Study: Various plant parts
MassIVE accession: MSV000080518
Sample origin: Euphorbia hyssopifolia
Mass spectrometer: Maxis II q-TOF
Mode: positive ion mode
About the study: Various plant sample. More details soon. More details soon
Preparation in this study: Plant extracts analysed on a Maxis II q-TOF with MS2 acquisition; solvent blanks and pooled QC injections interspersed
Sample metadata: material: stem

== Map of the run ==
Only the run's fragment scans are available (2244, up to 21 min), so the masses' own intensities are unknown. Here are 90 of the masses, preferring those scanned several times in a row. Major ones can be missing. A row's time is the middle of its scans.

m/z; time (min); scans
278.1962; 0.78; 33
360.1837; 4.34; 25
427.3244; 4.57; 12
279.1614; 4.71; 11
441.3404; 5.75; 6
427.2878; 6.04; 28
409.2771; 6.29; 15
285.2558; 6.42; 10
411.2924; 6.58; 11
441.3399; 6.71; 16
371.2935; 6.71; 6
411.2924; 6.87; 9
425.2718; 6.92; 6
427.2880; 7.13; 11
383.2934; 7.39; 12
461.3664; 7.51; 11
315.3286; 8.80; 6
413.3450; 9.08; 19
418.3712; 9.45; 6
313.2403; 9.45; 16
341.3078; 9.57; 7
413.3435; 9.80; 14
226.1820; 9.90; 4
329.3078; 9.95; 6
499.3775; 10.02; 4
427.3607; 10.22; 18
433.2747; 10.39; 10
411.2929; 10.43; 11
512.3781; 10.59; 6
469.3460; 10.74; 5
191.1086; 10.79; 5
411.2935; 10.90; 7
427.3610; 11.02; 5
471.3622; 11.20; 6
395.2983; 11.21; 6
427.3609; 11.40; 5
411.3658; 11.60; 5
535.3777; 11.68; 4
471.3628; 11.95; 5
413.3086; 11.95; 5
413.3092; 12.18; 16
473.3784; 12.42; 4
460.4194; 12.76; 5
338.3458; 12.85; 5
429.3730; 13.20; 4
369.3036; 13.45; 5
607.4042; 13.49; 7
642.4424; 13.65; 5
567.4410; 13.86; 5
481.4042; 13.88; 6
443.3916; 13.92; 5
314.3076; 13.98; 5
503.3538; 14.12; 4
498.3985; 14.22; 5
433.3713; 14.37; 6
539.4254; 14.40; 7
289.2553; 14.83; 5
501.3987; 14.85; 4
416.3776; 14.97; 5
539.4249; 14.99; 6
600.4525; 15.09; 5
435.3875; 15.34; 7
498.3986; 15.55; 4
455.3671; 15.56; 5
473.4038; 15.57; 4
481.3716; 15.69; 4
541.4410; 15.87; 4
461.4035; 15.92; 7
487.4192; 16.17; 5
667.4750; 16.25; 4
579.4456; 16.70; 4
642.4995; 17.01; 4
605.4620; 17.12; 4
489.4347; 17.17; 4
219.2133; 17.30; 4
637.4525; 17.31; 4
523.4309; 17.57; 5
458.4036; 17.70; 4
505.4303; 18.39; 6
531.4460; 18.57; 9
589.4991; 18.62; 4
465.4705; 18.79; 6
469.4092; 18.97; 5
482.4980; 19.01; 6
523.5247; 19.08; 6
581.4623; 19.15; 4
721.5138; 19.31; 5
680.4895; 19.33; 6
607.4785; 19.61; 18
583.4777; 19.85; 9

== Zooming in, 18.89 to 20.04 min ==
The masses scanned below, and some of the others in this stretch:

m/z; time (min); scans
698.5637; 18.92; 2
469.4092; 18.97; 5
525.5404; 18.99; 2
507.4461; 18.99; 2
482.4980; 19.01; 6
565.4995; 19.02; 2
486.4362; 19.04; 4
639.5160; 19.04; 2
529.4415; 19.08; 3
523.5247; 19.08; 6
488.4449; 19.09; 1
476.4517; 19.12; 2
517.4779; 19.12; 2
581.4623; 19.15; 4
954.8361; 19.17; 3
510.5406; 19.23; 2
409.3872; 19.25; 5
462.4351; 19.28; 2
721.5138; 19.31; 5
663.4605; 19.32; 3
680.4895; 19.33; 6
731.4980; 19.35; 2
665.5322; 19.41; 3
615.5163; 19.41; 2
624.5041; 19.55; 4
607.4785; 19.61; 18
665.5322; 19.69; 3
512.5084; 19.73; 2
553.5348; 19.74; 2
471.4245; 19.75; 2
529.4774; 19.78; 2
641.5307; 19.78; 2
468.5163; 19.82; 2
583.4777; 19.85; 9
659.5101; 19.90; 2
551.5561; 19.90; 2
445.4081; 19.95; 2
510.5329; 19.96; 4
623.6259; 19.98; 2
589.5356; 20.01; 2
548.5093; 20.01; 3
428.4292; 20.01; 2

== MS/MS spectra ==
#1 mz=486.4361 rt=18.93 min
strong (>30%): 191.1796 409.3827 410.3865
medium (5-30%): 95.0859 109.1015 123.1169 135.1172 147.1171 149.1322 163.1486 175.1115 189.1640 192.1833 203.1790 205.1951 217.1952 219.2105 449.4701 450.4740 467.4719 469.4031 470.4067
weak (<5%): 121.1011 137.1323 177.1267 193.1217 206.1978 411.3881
Likely formula C32H52O2 ([M+NH4]+, ion C32H56NO2+). Estimated probability 0.90. Likely class: Prenol lipids.
Annotated peaks: 469.4031 C32H53O2+ (loss of NH3); 409.3827 C30H49+ (loss of C2H7NO2); 219.2105 C16H27+; 217.1952 C16H25+; 205.1951 C15H25+; 203.1790 C15H23+; 193.1217 C12H17O2+; 191.1796 C14H23+; 189.1640 C14H21+; 177.1267 C12H17O+; 175.1115 C12H15O+; 163.1486 C12H19+; 137.1323 C10H17+; 135.1172 C10H15+; 123.1169 C9H15+; 109.1015 C8H13+; 95.0859 C7H11+
Possible structures for C32H52O2 [M+NH4]+ (probability): lupeol acetate, C=C(C)C1CCC2(C)CCC3(C)C(CCC4C5(C)CCC(OC(C)=O)C(C)(C)C5CCC43C)C12 (0.18); taraxasterol acetate, C=C1CCC2(C)CCC3(C)C(CCC4C5(C)CCC(OC(C)=O)C(C)(C)C5CCC43C)C2C1C (0.12); Germanicol acetate, CC(=O)OC1CCC2(C)C(CCC3(C)C2CCC2C4=CC(C)(C)CCC4(C)CCC23C)C1(C)C (0.09); not listed (0.61)

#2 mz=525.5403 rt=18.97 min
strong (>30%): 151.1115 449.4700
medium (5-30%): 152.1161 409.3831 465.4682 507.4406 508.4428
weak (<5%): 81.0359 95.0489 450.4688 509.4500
Ion formula C33H69N2O2+; adduct and structure open. Another ion of the same compound would help confirm this. Estimated probability 0.94.
Annotated peaks: 465.4682 C31H61O2+ (loss of C2H8N2); 151.1115 C10H15O+

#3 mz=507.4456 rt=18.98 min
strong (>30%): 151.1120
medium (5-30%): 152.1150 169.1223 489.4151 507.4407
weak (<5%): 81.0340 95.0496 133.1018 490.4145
Best ion formula, uncertain: C32H59O4+. Another ion of the same compound would help confirm this. Estimated probability 0.76.
Annotated peaks: 507.4407 C32H59O4+ (precursor); 169.1223 C10H17O2+; 151.1120 C10H15O+

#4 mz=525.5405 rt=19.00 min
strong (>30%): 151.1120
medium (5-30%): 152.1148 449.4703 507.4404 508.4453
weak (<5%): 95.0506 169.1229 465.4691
Ion formula C33H69N2O2+; adduct and structure open. Another ion of the same compound would help confirm this. Estimated probability 0.94.
Annotated peaks: 465.4691 C31H61O2+ (loss of C2H8N2); 449.4703 C31H61O+ (loss of C2H8N2O); 169.1229 C10H17O2+; 151.1120 C10H15O+

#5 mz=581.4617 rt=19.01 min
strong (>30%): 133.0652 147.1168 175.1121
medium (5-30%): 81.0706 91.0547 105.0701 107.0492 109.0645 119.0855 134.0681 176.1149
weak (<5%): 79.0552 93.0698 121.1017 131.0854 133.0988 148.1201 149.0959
Formula candidates: C38H61O4+ 0.82. Under C38H61O4+: assigned product ions: 175.1121 C12H15O+, 149.0959 C10H13O+, 133.0652 C9H9O+, 119.0855 C9H11+, 109.0645 C7H9O+, 107.0492 C7H7O+, 105.0701 C8H9+, 93.0698 C7H9+, 91.0547 C7H7+, 81.0706 C6H9+.

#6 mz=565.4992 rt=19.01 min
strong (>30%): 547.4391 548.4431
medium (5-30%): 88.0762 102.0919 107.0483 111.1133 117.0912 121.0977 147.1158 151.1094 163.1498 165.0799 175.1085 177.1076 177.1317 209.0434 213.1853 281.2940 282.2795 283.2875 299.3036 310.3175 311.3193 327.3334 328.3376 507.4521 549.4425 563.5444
Small ions: 117.0912 C6H13O2+, 102.0919 C5H12NO+, 88.0762 C4H10NO+.

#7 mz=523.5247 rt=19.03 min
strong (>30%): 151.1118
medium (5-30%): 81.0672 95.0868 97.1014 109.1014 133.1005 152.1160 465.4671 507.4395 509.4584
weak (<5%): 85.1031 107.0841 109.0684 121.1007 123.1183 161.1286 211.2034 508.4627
Ion formula C33H67N2O2+; adduct and structure open. Another ion of the same compound would help confirm this. Estimated probability 0.92.
Annotated peaks: 465.4671 C31H61O2+ (loss of C2H6N2); 161.1286 C7H17N2O2+; 151.1118 C10H15O+; 133.1005 C10H13+; 109.1014 C8H13+; 97.1014 C7H13+

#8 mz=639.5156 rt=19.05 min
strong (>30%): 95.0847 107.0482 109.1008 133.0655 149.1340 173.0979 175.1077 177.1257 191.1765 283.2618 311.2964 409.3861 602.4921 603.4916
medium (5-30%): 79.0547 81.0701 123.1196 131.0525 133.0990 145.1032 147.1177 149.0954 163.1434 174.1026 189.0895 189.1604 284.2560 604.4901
Best ion formula, uncertain: C40H67N2O4+.

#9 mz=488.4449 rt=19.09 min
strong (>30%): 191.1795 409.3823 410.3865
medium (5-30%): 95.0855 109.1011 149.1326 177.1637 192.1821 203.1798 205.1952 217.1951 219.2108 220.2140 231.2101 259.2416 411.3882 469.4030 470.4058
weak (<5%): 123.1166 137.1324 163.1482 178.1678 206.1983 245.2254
Small ions: 109.1011 C8H13+, 95.0855 C7H11+.

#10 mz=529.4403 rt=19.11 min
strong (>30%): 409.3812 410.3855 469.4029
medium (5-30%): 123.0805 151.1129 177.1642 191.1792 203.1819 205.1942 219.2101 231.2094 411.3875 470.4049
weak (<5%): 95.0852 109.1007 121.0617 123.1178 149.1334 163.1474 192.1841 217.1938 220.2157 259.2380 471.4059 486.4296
Formula candidates: C33H57N2O3+ 0.53. If right, neutral C33H56N2O3, [M+H]+. Under C33H57N2O3+: peaks explained: 469.4029 C32H53O2+, 409.3812 C25H49N2O2+, 259.2380 C14H31N2O2+, 219.2101 C16H27+, 191.1792 C14H23+, 177.1642 C13H21+, 151.1129 C10H15O+, 123.1178 C9H15+, 123.0805 C8H11O+, 121.0617 C3H9N2O3+, 109.1007 C8H13+, 95.0852 C7H11+.

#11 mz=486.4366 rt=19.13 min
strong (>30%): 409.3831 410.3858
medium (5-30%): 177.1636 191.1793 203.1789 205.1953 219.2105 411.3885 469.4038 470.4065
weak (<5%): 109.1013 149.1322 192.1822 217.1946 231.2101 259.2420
Likely formula C32H52O2 ([M+NH4]+, ion C32H56NO2+). Estimated probability 0.94. Likely class: Prenol lipids.
Annotated peaks: 469.4038 C32H53O2+ (loss of NH3); 409.3831 C30H49+ (loss of C2H7NO2); 231.2101 C17H27+; 219.2105 C16H27+; 217.1946 C16H25+; 205.1953 C15H25+; 203.1789 C15H23+; 191.1793 C14H23+; 177.1636 C13H21+
Possible structures for C32H52O2 [M+NH4]+ (probability): lupeol acetate, C=C(C)C1CCC2(C)CCC3(C)C(CCC4C5(C)CCC(OC(C)=O)C(C)(C)C5CCC43C)C12 (0.19); taraxasterol acetate, C=C1CCC2(C)CCC3(C)C(CCC4C5(C)CCC(OC(C)=O)C(C)(C)C5CCC43C)C2C1C (0.12); Germanicol acetate, CC(=O)OC1CCC2(C)C(CCC3(C)C2CCC2C4=CC(C)(C)CCC4(C)CCC23C)C1(C)C (0.09); not listed (0.60)

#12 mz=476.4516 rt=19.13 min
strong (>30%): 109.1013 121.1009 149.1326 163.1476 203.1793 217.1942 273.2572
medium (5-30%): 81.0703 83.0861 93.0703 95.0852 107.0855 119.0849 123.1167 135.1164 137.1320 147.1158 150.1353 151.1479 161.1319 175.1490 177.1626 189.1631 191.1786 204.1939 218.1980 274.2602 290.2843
Small ions: 163.1476 C12H19+, 161.1319 C12H17+, 151.1479 C11H19+, 137.1320 C10H17+, 135.1164 C10H15+, 123.1167 C9H15+, 119.0849 C9H11+, 109.1013 C8H13+, 107.0855 C8H11+, 95.0852 C7H11+, 93.0703 C7H9+, 83.0861 C6H11+, 81.0703 C6H9+.

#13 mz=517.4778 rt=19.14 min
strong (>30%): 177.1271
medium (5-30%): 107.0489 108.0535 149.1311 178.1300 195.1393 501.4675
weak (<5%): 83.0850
Formula candidates: C33H61N2O2+ 0.48; C31H66O3P+ 0.10.

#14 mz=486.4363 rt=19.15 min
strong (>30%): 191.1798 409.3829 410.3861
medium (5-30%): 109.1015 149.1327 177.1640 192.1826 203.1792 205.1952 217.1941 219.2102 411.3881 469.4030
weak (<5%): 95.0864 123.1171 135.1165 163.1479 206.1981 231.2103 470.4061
Likely formula C32H52O2 ([M+NH4]+, ion C32H56NO2+). Estimated probability 0.94. Likely class: Prenol lipids.
Annotated peaks: 469.4030 C32H53O2+ (loss of NH3); 409.3829 C30H49+ (loss of C2H7NO2); 219.2102 C16H27+; 205.1952 C15H25+; 203.1792 C15H23+; 191.1798 C14H23+; 177.1640 C13H21+; 109.1015 C8H13+; 95.0864 C7H11+
Possible structures for C32H52O2 [M+NH4]+ (probability): lupeol acetate, C=C(C)C1CCC2(C)CCC3(C)C(CCC4C5(C)CCC(OC(C)=O)C(C)(C)C5CCC43C)C12 (0.19); taraxasterol acetate, C=C1CCC2(C)CCC3(C)C(CCC4C5(C)CCC(OC(C)=O)C(C)(C)C5CCC43C)C2C1C (0.12); Germanicol acetate, CC(=O)OC1CCC2(C)C(CCC3(C)C2CCC2C4=CC(C)(C)CCC4(C)CCC23C)C1(C)C (0.09); not listed (0.60)

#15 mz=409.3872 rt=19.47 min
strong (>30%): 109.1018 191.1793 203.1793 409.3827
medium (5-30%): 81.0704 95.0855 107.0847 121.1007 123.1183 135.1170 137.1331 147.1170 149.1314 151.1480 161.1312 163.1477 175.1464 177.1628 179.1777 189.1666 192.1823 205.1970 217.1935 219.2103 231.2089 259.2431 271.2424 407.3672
Ion formula C30H49+; adduct and structure open. Estimated probability 1.00.
Annotated peaks: 409.3827 C30H49+ (precursor); 271.2424 C20H31+ (loss of C10H18); 259.2431 C19H31+ (loss of C11H18); 219.2103 C16H27+ (loss of C14H22); 203.1793 C15H23+; 191.1793 C14H23+; 163.1477 C12H19+; 151.1480 C11H19+; 137.1331 C10H17+; 135.1170 C10H15+; 109.1018 C8H13+; 107.0847 C8H11+; 95.0855 C7H11+; 81.0704 C6H9+
Possible structures (probability): beta-amyrin, CC1(C)CCC2(C)CCC3(C)C(=CCC4C5(C)CCC(O)C(C)(C)C5CCC43C)C2C1 as [M+H-H2O]+ (0.07); Dammarenediol II, CC(C)=CCCC(C)(O)C1CCC2(C)C1CCC1C3(C)CCC(O)C(C)(C)C3CCC12C as [M+H-2H2O]+ (0.06); not listed (0.87)

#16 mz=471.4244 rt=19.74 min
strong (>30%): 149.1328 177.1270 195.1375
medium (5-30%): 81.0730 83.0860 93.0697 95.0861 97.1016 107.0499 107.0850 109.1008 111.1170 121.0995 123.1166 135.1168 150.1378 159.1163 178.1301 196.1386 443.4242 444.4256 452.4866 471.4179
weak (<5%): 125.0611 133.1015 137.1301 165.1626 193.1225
The ion is best explained as C32H55O2+.
Annotated peaks: 471.4179 C32H55O2+ (precursor); 443.4242 C31H55O+ (loss of CO); 195.1375 C12H19O2+; 177.1270 C12H17O+; 159.1163 C12H15+; 135.1168 C10H15+; 123.1166 C9H15+; 111.1170 C8H15+; 109.1008 C8H13+; 107.0850 C8H11+; 107.0499 C7H7O+; 97.1016 C7H13+; 95.0861 C7H11+; 93.0697 C7H9+; 83.0860 C6H11+

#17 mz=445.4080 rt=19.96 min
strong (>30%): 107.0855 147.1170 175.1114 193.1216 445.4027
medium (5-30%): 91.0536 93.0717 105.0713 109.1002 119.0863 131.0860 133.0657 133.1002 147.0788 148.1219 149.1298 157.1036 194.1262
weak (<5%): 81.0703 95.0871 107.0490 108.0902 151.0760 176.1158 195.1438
Ion formula C30H53O2+; adduct and structure open. Estimated probability 0.98.
Annotated peaks: 445.4027 C30H53O2+ (precursor); 193.1216 C12H17O2+; 175.1114 C12H15O+; 151.0760 C9H11O2+; 133.0657 C9H9O+; 131.0860 C10H11+; 119.0863 C9H11+; 107.0855 C8H11+; 91.0536 C7H7+

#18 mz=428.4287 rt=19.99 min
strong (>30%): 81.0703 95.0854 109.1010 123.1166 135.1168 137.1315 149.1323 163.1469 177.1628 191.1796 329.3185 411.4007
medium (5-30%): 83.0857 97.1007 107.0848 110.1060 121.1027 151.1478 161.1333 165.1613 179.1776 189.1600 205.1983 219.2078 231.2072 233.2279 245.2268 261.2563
Ion formula C30H54N+; adduct and structure open. Estimated probability 0.99.
Annotated peaks: 411.4007 C30H51+ (loss of NH3); 245.2268 C18H29+ (loss of C12H25N); 191.1796 C14H23+; 161.1333 C12H17+; 151.1478 C11H19+; 135.1168 C10H15+; 123.1166 C9H15+; 109.1010 C8H13+; 107.0848 C8H11+; 97.1007 C7H13+; 95.0854 C7H11+; 83.0857 C6H11+; 81.0703 C6H9+

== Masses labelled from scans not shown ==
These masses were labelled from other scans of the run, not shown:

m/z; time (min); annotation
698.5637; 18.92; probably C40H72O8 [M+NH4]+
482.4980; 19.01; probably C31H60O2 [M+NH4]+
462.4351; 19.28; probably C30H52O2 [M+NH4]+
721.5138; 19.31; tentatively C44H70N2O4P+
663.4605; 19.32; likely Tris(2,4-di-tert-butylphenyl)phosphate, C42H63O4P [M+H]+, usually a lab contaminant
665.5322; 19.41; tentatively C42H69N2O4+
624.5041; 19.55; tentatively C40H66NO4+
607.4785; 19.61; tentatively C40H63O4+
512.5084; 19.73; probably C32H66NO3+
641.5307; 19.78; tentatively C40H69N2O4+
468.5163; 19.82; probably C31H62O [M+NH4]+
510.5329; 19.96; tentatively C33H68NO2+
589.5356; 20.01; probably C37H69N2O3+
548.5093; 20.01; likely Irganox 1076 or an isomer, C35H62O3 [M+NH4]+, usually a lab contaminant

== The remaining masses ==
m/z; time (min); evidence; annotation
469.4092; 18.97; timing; probably [M+H]+ of the molecule that gives 486.4362 (C32H52O2)
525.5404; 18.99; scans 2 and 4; probably C33H69N2O2+
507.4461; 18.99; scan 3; tentatively C32H59O4+
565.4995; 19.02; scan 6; unassigned
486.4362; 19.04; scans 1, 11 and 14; probably C32H52O2 [M+NH4]+
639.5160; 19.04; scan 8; tentatively C40H67N2O4+
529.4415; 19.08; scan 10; unassigned
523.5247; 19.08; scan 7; probably C33H67N2O2+
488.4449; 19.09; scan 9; unassigned
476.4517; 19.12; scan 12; unassigned
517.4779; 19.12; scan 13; unassigned
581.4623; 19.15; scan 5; unassigned
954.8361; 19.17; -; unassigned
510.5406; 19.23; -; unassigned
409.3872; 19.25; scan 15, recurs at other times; C30H49+ (perhaps background, or a peak's tail)
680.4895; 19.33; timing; probably [M+NH4]+ of the molecule that gives 663.4605 (likely Tris(2,4-di-tert-butylphenyl)phosphate), usually a lab contaminant
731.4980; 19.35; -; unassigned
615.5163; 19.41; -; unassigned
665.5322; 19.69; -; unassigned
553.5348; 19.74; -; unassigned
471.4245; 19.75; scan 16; C32H55O2+
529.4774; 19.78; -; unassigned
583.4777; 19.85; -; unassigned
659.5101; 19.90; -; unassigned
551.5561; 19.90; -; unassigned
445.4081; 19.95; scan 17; C30H53O2+
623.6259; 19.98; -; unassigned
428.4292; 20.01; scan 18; C30H54N+

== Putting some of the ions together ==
- At 19.04 min, 2 masses probably come from one molecule, C32H52O2: 486.4362 [M+NH4]+ and 469.4092 [M+H]+.
- At 19.32 min, 2 masses probably come from one molecule, likely Tris(2,4-di-tert-butylphenyl)phosphate (C42H63O4P), usually a lab contaminant: 663.4605 [M+H]+ and 680.4895 [M+NH4]+.